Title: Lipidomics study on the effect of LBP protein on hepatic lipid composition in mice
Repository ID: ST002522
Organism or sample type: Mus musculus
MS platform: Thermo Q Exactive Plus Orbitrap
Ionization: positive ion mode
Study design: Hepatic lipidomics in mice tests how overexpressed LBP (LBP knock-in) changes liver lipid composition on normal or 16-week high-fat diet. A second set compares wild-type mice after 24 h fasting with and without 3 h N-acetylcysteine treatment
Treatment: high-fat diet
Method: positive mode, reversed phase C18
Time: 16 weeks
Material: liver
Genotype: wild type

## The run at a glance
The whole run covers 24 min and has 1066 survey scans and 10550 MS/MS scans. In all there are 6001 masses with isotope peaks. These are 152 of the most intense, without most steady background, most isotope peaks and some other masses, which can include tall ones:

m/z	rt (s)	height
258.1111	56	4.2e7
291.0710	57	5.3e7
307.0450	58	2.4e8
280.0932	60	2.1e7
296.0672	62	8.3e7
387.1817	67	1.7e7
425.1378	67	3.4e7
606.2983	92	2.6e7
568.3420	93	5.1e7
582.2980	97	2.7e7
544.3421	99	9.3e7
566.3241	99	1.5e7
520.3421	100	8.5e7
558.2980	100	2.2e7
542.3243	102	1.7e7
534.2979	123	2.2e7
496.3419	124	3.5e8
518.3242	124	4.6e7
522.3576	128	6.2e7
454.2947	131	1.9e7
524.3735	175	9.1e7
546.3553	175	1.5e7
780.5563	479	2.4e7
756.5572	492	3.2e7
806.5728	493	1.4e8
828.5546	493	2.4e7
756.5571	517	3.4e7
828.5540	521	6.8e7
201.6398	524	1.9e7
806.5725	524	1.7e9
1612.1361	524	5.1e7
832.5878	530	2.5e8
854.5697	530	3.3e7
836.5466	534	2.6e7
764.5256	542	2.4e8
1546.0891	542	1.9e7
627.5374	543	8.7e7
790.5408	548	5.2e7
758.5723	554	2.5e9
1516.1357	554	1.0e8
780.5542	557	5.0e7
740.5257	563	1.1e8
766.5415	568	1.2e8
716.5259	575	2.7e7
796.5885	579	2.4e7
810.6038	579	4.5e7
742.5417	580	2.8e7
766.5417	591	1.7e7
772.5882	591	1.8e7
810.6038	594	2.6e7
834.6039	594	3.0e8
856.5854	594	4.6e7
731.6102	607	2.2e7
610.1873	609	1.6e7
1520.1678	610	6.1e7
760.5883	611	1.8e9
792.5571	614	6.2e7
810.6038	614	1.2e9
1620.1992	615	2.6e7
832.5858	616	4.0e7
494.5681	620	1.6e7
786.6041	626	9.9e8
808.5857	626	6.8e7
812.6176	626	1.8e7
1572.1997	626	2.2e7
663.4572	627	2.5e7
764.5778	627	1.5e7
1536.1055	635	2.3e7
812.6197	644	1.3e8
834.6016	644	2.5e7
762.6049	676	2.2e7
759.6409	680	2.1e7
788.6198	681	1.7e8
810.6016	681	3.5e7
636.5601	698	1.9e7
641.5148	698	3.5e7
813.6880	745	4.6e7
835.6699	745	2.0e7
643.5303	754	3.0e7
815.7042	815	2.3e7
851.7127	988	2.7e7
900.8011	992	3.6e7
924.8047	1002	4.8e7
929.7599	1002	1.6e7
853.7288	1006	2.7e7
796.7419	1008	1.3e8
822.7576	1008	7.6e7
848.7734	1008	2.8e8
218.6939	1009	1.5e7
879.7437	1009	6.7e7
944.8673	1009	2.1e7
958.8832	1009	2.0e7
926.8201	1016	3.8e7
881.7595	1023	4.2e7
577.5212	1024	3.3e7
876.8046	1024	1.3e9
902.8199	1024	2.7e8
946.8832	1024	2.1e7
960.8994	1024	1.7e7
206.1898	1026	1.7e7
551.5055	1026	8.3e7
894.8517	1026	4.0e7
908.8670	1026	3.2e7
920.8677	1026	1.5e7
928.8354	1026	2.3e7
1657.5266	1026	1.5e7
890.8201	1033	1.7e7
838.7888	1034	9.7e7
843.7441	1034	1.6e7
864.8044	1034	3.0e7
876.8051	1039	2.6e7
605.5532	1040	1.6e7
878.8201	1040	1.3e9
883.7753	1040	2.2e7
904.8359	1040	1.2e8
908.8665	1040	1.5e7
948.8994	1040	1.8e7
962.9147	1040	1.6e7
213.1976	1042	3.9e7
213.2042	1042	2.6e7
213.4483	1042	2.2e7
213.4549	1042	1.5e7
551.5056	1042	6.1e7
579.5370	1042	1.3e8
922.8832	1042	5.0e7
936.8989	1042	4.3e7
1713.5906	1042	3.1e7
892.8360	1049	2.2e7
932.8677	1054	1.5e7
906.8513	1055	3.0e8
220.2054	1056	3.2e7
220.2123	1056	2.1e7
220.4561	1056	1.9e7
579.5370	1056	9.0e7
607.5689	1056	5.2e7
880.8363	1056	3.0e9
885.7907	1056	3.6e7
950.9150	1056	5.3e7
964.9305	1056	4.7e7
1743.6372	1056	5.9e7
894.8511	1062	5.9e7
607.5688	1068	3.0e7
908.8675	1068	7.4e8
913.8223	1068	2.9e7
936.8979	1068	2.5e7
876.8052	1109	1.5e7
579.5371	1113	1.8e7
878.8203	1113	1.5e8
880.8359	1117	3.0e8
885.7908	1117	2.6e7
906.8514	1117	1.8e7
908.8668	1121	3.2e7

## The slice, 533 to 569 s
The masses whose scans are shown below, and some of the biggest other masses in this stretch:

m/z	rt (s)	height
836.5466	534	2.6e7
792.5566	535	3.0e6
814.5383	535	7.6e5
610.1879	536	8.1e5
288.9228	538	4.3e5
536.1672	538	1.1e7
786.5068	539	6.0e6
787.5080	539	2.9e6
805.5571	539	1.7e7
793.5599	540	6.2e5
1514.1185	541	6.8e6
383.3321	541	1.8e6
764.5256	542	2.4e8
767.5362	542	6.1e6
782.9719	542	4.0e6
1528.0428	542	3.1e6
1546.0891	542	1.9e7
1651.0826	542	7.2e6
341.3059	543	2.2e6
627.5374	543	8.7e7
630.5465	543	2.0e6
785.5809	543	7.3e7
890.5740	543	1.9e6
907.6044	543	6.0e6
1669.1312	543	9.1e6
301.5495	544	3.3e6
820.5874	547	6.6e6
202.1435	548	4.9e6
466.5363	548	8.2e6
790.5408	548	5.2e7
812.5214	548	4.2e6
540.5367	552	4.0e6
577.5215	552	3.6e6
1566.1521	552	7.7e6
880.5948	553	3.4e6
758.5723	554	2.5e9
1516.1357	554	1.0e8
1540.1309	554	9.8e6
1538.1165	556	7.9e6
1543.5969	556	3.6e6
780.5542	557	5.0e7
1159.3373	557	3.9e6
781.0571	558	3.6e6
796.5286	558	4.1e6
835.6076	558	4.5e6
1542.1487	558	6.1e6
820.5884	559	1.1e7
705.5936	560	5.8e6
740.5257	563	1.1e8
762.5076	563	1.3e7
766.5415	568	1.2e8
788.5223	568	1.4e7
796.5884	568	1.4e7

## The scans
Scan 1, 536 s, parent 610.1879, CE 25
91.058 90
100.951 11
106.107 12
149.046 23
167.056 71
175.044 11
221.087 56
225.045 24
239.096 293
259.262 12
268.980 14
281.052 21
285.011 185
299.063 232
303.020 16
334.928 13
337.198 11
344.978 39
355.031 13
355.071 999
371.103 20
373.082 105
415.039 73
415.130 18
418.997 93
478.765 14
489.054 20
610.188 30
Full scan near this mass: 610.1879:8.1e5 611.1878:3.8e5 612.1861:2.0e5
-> Likely siloxane background ion. (p = 0.95)

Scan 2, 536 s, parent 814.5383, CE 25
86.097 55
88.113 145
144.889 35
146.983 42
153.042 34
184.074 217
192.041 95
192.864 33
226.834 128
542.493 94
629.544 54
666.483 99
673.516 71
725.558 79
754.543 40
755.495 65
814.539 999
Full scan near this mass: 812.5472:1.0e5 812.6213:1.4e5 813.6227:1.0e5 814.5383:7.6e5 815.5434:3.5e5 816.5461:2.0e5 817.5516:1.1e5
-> Composition C45H78NNaO8P+; not identified further. (p = 0.93). Class: Glycerophospholipids. This scan alone may not settle the call.
Peak formulas, by exact mass:
- 814.539 C45H78NNaO8P+ (precursor)
- 755.495 C42H71NNaO7P+•
- 542.493 C34H65NNaO2+
- 192.041 C4H12NNaO4P+
- 146.983 C2H5NaO4P+
- 88.113 C5H14N+
- 86.097 C5H12N+

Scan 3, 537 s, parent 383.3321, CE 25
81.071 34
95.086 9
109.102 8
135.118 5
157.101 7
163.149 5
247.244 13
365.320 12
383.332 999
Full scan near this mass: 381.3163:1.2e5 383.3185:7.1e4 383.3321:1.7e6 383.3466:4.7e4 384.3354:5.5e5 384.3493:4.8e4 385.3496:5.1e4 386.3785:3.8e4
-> [M+H]+ of C27H42O; best candidate, uncertain: 3,5-cholestadien-7-one, CC(C)CCCC(C)C1CCC2C3C(=O)C=C4C=CCCC4(C)C3CCC12C. (p = 0.51). Class: Steroids and steroid derivatives.
Structure candidates, most likely first:
- 3,5-cholestadien-7-one, CC(C)CCCC(C)C1CCC2C3C(=O)C=C4C=CCCC4(C)C3CCC12C as [M+H]+ 0.51
- CC(C)CCCC(C)C1CCC2C3=CC=C4CC(=O)CCC4(C)C3CCC21C as [M+H]+ 0.13
- 7-Oxocholesterol, CC(C)CCCC(C)C1CCC2C3C(=O)C=C4CC(O)CCC4(C)C3CCC12C as [M+H-H2O]+ 0.04
- CC(C)CCCC(C)C1CCC2C3C(C=O)=C4C=CCCC4(C)C3CCC12C as [M+H]+ 0.04
- not listed 0.28
Peak formulas, by exact mass:
- 383.332 C27H43O+ (precursor)
- 247.244 C18H31+
- 163.149 C12H19+
- 135.118 C10H15+
- 109.102 C8H13+
- 95.086 C7H11+
- 81.071 C6H9+

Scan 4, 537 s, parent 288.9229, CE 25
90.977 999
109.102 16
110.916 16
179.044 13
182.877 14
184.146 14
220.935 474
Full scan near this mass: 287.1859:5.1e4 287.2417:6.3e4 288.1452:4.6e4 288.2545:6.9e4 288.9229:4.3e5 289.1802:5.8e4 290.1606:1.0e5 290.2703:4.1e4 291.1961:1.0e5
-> Likely inorganic or metal-containing ion. (p = 0.65)

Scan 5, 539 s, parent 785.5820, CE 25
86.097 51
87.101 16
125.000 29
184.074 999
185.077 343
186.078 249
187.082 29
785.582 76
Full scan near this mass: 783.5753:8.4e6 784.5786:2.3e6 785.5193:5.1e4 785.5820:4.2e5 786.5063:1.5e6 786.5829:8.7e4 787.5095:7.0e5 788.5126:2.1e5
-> Best ion formula, uncertain: C43H82N2O8P+. This ion alone may not settle the call. (p = 0.90).
Peak formulas, by exact mass:
- 785.582 C43H82N2O8P+ (precursor)
- 184.074 C5H15NO4P+
- 86.097 C5H12N+

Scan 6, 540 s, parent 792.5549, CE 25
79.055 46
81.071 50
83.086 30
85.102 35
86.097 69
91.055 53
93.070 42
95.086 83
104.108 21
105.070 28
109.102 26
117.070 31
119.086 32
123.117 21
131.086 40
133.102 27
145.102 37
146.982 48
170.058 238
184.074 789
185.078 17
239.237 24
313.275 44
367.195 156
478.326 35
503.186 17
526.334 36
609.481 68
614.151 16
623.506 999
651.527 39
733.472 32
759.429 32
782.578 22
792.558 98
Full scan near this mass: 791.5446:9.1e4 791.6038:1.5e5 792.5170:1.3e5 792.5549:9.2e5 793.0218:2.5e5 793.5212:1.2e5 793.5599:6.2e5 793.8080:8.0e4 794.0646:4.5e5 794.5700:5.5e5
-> Tentatively PE-NMe2(22:6(4Z,7Z,10Z,13Z,16Z,19Z)/16:0), CCC=CCC=CCC=CCC=CCC=CCC=CCCC(=O)OCC(COP(=O)(O)OCCN(C)C)OC(=O)CCCCCCCCCCCCCCC or a related isomer (C45H78NO8P, [M+H]+). (p = 0.52). Class: Glycerophospholipids.
Structure candidates for C45H78NO8P [M+H]+, most likely first:
- PE-NMe2(22:6(4Z,7Z,10Z,13Z,16Z,19Z)/16:0), CCC=CCC=CCC=CCC=CCC=CCC=CCCC(=O)OCC(COP(=O)(O)OCCN(C)C)OC(=O)CCCCCCCCCCCCCCC 0.27
- PE-NMe2(16:0/22:6(4Z,7Z,10Z,13Z,16Z,19Z)), CCC=CCC=CCC=CCC=CCC=CCC=CCCC(=O)OC(COC(=O)CCCCCCCCCCCCCCC)COP(=O)(O)OCCN(C)C 0.21
- PE-NMe2(18:3(9Z,12Z,15Z)/20:3(5Z,8Z,11Z)), CCC=CCC=CCC=CCCCCCCCC(=O)OCC(COP(=O)(O)OCCN(C)C)OC(=O)CCCC=CCC=CCC=CCCCCCCCC 0.05
- PE-NMe2(20:3(8Z,11Z,14Z)/18:3(9Z,12Z,15Z)), CCC=CCC=CCC=CCCCCCCCC(=O)OC(COC(=O)CCCCCCC=CCC=CCC=CCCCCC)COP(=O)(O)OCCN(C)C 0.05
- not listed 0.42
Peak formulas, by exact mass:
- 792.558 C45H79NO8P+ (precursor)
- 623.506 C34H72O7P+
- 367.195 C26H25NO+•
- 184.074 C5H15NO4P+
- 170.058 C4H13NO4P+
- 95.086 C7H11+
- 93.070 C7H9+
- 91.055 C7H7+
- 86.097 C5H12N+
- 81.071 C6H9+
- 79.055 C6H7+

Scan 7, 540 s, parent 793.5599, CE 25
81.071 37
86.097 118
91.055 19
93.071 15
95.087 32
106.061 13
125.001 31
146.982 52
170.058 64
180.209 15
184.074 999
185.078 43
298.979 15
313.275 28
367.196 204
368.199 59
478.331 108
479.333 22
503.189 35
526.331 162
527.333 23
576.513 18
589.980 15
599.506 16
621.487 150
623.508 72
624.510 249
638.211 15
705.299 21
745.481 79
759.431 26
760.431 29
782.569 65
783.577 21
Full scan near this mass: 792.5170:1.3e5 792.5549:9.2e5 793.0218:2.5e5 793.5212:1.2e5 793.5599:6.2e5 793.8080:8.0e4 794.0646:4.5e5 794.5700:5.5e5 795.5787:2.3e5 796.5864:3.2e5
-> Best ion formula, uncertain: C45H79NO8P+.

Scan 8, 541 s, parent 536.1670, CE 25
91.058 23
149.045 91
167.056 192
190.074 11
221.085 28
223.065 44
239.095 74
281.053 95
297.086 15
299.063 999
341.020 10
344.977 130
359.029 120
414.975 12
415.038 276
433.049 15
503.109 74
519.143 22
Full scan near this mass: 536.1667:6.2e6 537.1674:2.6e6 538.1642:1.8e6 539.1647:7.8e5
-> Likely siloxane background ion. (p = 0.95)

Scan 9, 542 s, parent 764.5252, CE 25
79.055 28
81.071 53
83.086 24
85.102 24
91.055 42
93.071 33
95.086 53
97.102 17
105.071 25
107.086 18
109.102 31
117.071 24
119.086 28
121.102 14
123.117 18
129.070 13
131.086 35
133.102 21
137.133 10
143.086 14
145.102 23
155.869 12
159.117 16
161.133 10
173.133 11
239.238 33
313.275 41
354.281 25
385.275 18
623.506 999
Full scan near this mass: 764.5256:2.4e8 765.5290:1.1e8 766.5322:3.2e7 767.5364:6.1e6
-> [M+H]+ of PE 38:6, C43H74NO8P (rule-based lipid annotation). Sum composition; the individual chains are not resolved.
Peak formulas, by exact mass:
- 95.086 C7H11+
- 91.055 C7H7+
- 81.071 C6H9+

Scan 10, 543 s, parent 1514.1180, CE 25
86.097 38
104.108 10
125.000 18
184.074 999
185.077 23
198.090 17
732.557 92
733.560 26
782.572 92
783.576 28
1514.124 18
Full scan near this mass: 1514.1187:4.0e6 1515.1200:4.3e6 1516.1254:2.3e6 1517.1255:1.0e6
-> Likely the lipid PC 33:1 (C41H80NO8P, [2M+Na]+). This ion alone may not settle the call. (p = 0.81)

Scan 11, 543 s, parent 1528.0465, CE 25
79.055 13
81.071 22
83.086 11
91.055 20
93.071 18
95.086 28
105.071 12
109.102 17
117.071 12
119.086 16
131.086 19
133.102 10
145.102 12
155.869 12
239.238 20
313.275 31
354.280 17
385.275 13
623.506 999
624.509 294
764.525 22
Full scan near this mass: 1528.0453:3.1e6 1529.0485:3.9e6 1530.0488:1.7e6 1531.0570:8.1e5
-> Comes out with scan 9, and the two masses fit one molecule, C43H74NO8P, as [M+H]+ there and [2M+H]+ here. So this ion is probably C86H149N2O16P2+.

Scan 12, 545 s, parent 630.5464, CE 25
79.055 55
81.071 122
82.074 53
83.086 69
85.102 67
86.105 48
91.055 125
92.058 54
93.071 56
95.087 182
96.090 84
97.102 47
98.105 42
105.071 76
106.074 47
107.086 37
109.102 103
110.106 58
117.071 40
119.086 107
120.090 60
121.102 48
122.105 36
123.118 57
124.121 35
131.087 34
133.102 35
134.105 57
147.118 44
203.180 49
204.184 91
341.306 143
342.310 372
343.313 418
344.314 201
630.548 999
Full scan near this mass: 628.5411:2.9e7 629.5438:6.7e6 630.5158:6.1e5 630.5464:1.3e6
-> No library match. No confident formula. By mass alone: 147.118 C11H15+, 133.102 C10H13+, 131.087 C10H11+, 123.118 C9H15+, 121.102 C9H13+, 119.086 C9H11+, 117.071 C9H9+, 109.102 C8H13+, 107.086 C8H11+, 105.071 C8H9+, 97.102 C7H13+, 95.087 C7H11+, 93.071 C7H9+, 91.055 C7H7+, 85.102 C6H13+, 83.086 C6H11+, 81.071 C6H9+, 79.055 C6H7+. Possible markers: 91.055 (benzyl or tropylium).

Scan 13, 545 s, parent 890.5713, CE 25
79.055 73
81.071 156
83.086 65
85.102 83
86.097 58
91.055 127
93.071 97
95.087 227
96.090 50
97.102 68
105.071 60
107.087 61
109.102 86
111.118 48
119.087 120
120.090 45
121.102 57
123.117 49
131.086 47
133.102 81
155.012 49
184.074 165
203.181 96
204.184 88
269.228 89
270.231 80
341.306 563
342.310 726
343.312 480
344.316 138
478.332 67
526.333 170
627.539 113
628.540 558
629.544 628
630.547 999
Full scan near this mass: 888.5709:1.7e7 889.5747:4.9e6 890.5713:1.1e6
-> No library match. No confident formula. By mass alone: 133.102 C10H13+, 121.102 C9H13+, 119.087 C9H11+, 109.102 C8H13+, 107.087 C8H11+, 105.071 C8H9+, 97.102 C7H13+, 95.087 C7H11+, 93.071 C7H9+, 91.055 C7H7+, 86.097 C5H12N+, 85.102 C6H13+, 83.086 C6H11+, 81.071 C6H9+, 79.055 C6H7+.

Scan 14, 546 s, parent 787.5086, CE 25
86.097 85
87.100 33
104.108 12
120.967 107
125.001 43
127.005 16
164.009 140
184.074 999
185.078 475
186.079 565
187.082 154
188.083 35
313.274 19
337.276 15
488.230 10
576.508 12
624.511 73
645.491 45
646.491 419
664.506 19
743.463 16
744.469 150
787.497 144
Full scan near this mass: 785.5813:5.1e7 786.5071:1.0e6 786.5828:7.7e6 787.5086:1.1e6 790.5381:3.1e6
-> Best ion formula, uncertain: C43H74NNaO8P+. (p = 0.87) Class: Glycerophospholipids. What was isolated is the M+1 isotope of that ion.

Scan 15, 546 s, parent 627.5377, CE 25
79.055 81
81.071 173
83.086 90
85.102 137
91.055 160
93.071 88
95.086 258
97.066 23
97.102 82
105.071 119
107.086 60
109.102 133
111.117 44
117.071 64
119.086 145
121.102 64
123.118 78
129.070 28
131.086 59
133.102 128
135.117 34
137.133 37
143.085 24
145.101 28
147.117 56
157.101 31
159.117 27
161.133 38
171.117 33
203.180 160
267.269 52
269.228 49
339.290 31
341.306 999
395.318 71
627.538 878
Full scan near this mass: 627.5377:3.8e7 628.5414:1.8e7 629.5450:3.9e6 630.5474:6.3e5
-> Composition C41H71O4+; not identified further. (p = 0.96). Class: Glycerolipids.
Peak formulas, by exact mass:
- 627.538 C41H71O4+ (precursor)
- 395.318 C24H43O4+
- 269.228 C20H29+
- 203.180 C15H23+
- 147.117 C11H15+
- 133.102 C10H13+
- 131.086 C10H11+
- 123.118 C9H15+
- 121.102 C9H13+
- 119.086 C9H11+
- 117.071 C9H9+
- 111.117 C8H15+
- 109.102 C8H13+
- 107.086 C8H11+
- 105.071 C8H9+
- 97.102 C7H13+
- 95.086 C7H11+
- 93.071 C7H9+
- 91.055 C7H7+
- 85.102 C6H13+
- 83.086 C6H11+
- 81.071 C6H9+
- 79.055 C6H7+

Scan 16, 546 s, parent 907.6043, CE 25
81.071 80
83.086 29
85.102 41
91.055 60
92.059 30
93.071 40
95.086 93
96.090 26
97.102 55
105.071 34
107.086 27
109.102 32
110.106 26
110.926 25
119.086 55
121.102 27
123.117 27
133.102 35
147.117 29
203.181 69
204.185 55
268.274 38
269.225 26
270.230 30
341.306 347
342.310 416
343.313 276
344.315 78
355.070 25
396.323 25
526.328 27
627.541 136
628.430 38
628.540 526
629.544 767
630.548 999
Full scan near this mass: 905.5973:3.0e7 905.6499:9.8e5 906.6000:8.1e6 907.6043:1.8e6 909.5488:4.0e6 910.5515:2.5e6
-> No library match. No confident formula. By mass alone: 119.086 C9H11+, 97.102 C7H13+, 95.086 C7H11+, 91.055 C7H7+, 81.071 C6H9+.

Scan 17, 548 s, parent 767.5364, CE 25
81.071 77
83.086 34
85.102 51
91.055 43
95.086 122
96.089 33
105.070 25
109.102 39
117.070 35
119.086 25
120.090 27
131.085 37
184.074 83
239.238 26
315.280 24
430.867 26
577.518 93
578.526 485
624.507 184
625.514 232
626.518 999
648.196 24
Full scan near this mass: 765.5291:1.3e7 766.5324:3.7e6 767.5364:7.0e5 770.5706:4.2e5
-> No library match. No confident formula. Precursor loses C2H8NO4P to 626.518. By mass alone: 95.086 C7H11+, 85.102 C6H13+, 81.071 C6H9+.

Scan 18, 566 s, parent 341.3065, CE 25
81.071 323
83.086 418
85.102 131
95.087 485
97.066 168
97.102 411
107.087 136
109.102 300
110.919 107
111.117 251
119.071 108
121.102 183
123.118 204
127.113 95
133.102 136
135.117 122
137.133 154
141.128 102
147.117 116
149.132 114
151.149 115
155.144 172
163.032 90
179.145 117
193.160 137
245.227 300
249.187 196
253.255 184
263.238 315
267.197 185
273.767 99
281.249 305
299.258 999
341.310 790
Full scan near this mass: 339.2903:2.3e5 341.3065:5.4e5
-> Ion C21H41O3+, likely [M+H]+ of C21H40O3; structure open. (p = 0.83).
Peak formulas, by exact mass:
- 341.310 C21H41O3+ (precursor)
- 281.249 C18H33O2+ (C3H8O lost)
- 263.238 C18H31O+
- 253.255 C17H33O+ (C4H8O2 lost)
- 179.145 C12H19O+
- 155.144 C10H19O+
- 151.149 C11H19+
- 147.117 C11H15+
- 141.128 C9H17O+
- 137.133 C10H17+
- 135.117 C10H15+
- 133.102 C10H13+
- 127.113 C8H15O+
- 123.118 C9H15+
- 121.102 C9H13+
- 119.071 C5H11O3+
- 111.117 C8H15+
- 109.102 C8H13+
- 107.087 C8H11+
- 97.102 C7H13+
- 97.066 C6H9O+
- 95.087 C7H11+
- 85.102 C6H13+
- 83.086 C6H11+
- 81.071 C6H9+

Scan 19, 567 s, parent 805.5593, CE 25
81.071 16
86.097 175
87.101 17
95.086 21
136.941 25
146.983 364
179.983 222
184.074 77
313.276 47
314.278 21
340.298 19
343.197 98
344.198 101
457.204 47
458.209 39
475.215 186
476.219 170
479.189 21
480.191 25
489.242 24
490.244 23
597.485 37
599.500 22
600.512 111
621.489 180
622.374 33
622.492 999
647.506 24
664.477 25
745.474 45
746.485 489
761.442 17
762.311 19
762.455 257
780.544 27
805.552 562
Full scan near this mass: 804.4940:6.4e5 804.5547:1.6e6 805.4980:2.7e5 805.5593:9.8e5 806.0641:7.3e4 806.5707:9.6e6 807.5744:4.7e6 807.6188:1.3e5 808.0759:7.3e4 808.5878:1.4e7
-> Likely the lipid PC 36:4 (C44H80NO8P, [M+Na]+). What was isolated is the M+1 isotope of that ion. (p = 0.70)

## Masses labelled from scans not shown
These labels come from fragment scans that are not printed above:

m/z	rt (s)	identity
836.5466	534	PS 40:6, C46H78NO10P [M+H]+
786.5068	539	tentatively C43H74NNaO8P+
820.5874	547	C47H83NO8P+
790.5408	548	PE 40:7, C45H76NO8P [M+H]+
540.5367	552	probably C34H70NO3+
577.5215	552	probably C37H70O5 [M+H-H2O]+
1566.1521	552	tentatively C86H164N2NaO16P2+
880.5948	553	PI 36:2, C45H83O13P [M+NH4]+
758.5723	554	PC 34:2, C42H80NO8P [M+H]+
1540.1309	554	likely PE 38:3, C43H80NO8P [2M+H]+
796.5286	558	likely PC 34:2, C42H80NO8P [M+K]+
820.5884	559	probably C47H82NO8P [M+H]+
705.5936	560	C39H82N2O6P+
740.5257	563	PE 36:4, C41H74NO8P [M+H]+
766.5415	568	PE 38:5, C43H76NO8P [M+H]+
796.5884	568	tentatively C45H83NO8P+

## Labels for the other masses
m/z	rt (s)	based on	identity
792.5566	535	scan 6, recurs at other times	tentatively PE-NMe2(22:6(4Z,7Z,10Z,13Z,16Z,19Z)/16:0) or an isomer, C45H78NO8P [M+H]+ (perhaps background, or a peak's tail)
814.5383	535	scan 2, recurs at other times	probably C45H78NNaO8P+ (perhaps background, or a peak's tail)
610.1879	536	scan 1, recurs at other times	probably a siloxane background ion (perhaps background, or a peak's tail)
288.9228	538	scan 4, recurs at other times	probably an inorganic or metal-containing ion (perhaps background, or a peak's tail)
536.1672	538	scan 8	probably a siloxane background ion
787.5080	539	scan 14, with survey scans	probably an isotope peak of 786.5068
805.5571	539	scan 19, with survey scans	probably an isotope peak of 804.5536
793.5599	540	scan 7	perhaps an isotope peak of C45H79NO8P+
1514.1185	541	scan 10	likely PC 33:1, C41H80NO8P [2M+Na]+
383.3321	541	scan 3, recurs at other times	tentatively 3,5-cholestadien-7-one, C27H42O [M+H]+ (perhaps background, or a peak's tail)
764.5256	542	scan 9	PE 38:6, C43H74NO8P [M+H]+
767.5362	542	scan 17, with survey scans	probably an isotope peak of 764.5256
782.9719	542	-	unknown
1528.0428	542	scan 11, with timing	probably [2M+H]+ of the molecule that gives 764.5256 (PE 38:6)
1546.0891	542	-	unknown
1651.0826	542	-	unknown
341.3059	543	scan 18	probably C21H40O3 [M+H]+
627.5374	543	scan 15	C41H71O4+
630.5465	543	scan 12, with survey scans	probably an isotope peak of 627.5374
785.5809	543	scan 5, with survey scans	probably an isotope peak of 782.5721, and not the ion that its scan alone suggests
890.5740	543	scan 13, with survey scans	probably an isotope peak of 887.5672
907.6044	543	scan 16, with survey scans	probably an isotope peak of 904.5938
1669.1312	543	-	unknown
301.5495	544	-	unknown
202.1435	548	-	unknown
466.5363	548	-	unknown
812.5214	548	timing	probably [M+Na]+ of the molecule that gives 790.5408 (PE 40:7)
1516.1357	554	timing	probably [2M+H]+ of the molecule that gives 758.5723 (PC 34:2)
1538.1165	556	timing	probably [2M+Na]+ of the molecule that gives 758.5723 (PC 34:2)
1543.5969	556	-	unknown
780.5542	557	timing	probably [M+Na]+ of the molecule that gives 796.5286 (likely PC 34:2)
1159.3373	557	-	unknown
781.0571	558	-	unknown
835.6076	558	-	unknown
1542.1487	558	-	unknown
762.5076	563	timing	probably [M+Na]+ of the molecule that gives 740.5257 (PE 36:4)
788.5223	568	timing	probably [M+Na]+ of the molecule that gives 766.5415 (PE 38:5)

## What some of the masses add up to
- At 542 s, 2 masses probably come from one molecule, PE 38:6 (C43H74NO8P): 764.5256 [M+H]+ and 1528.0428 [2M+H]+.
- At 548 s, 2 masses probably come from one molecule, PE 40:7 (C45H76NO8P): 790.5408 [M+H]+ and 812.5214 [M+Na]+.
- At 554 s, 3 masses probably come from one molecule, PC 34:2 (C42H80NO8P): 758.5723 [M+H]+, 1516.1357 [2M+H]+ and 1538.1165 [2M+Na]+.
- At 558 s, 2 masses probably come from one molecule, likely PC 34:2 (C42H80NO8P): 796.5286 [M+K]+ and 780.5542 [M+Na]+.
- At 563 s, 2 masses probably come from one molecule, PE 36:4 (C41H74NO8P): 740.5257 [M+H]+ and 762.5076 [M+Na]+.
- At 568 s, 2 masses probably come from one molecule, PE 38:5 (C43H76NO8P): 766.5415 [M+H]+ and 788.5223 [M+Na]+.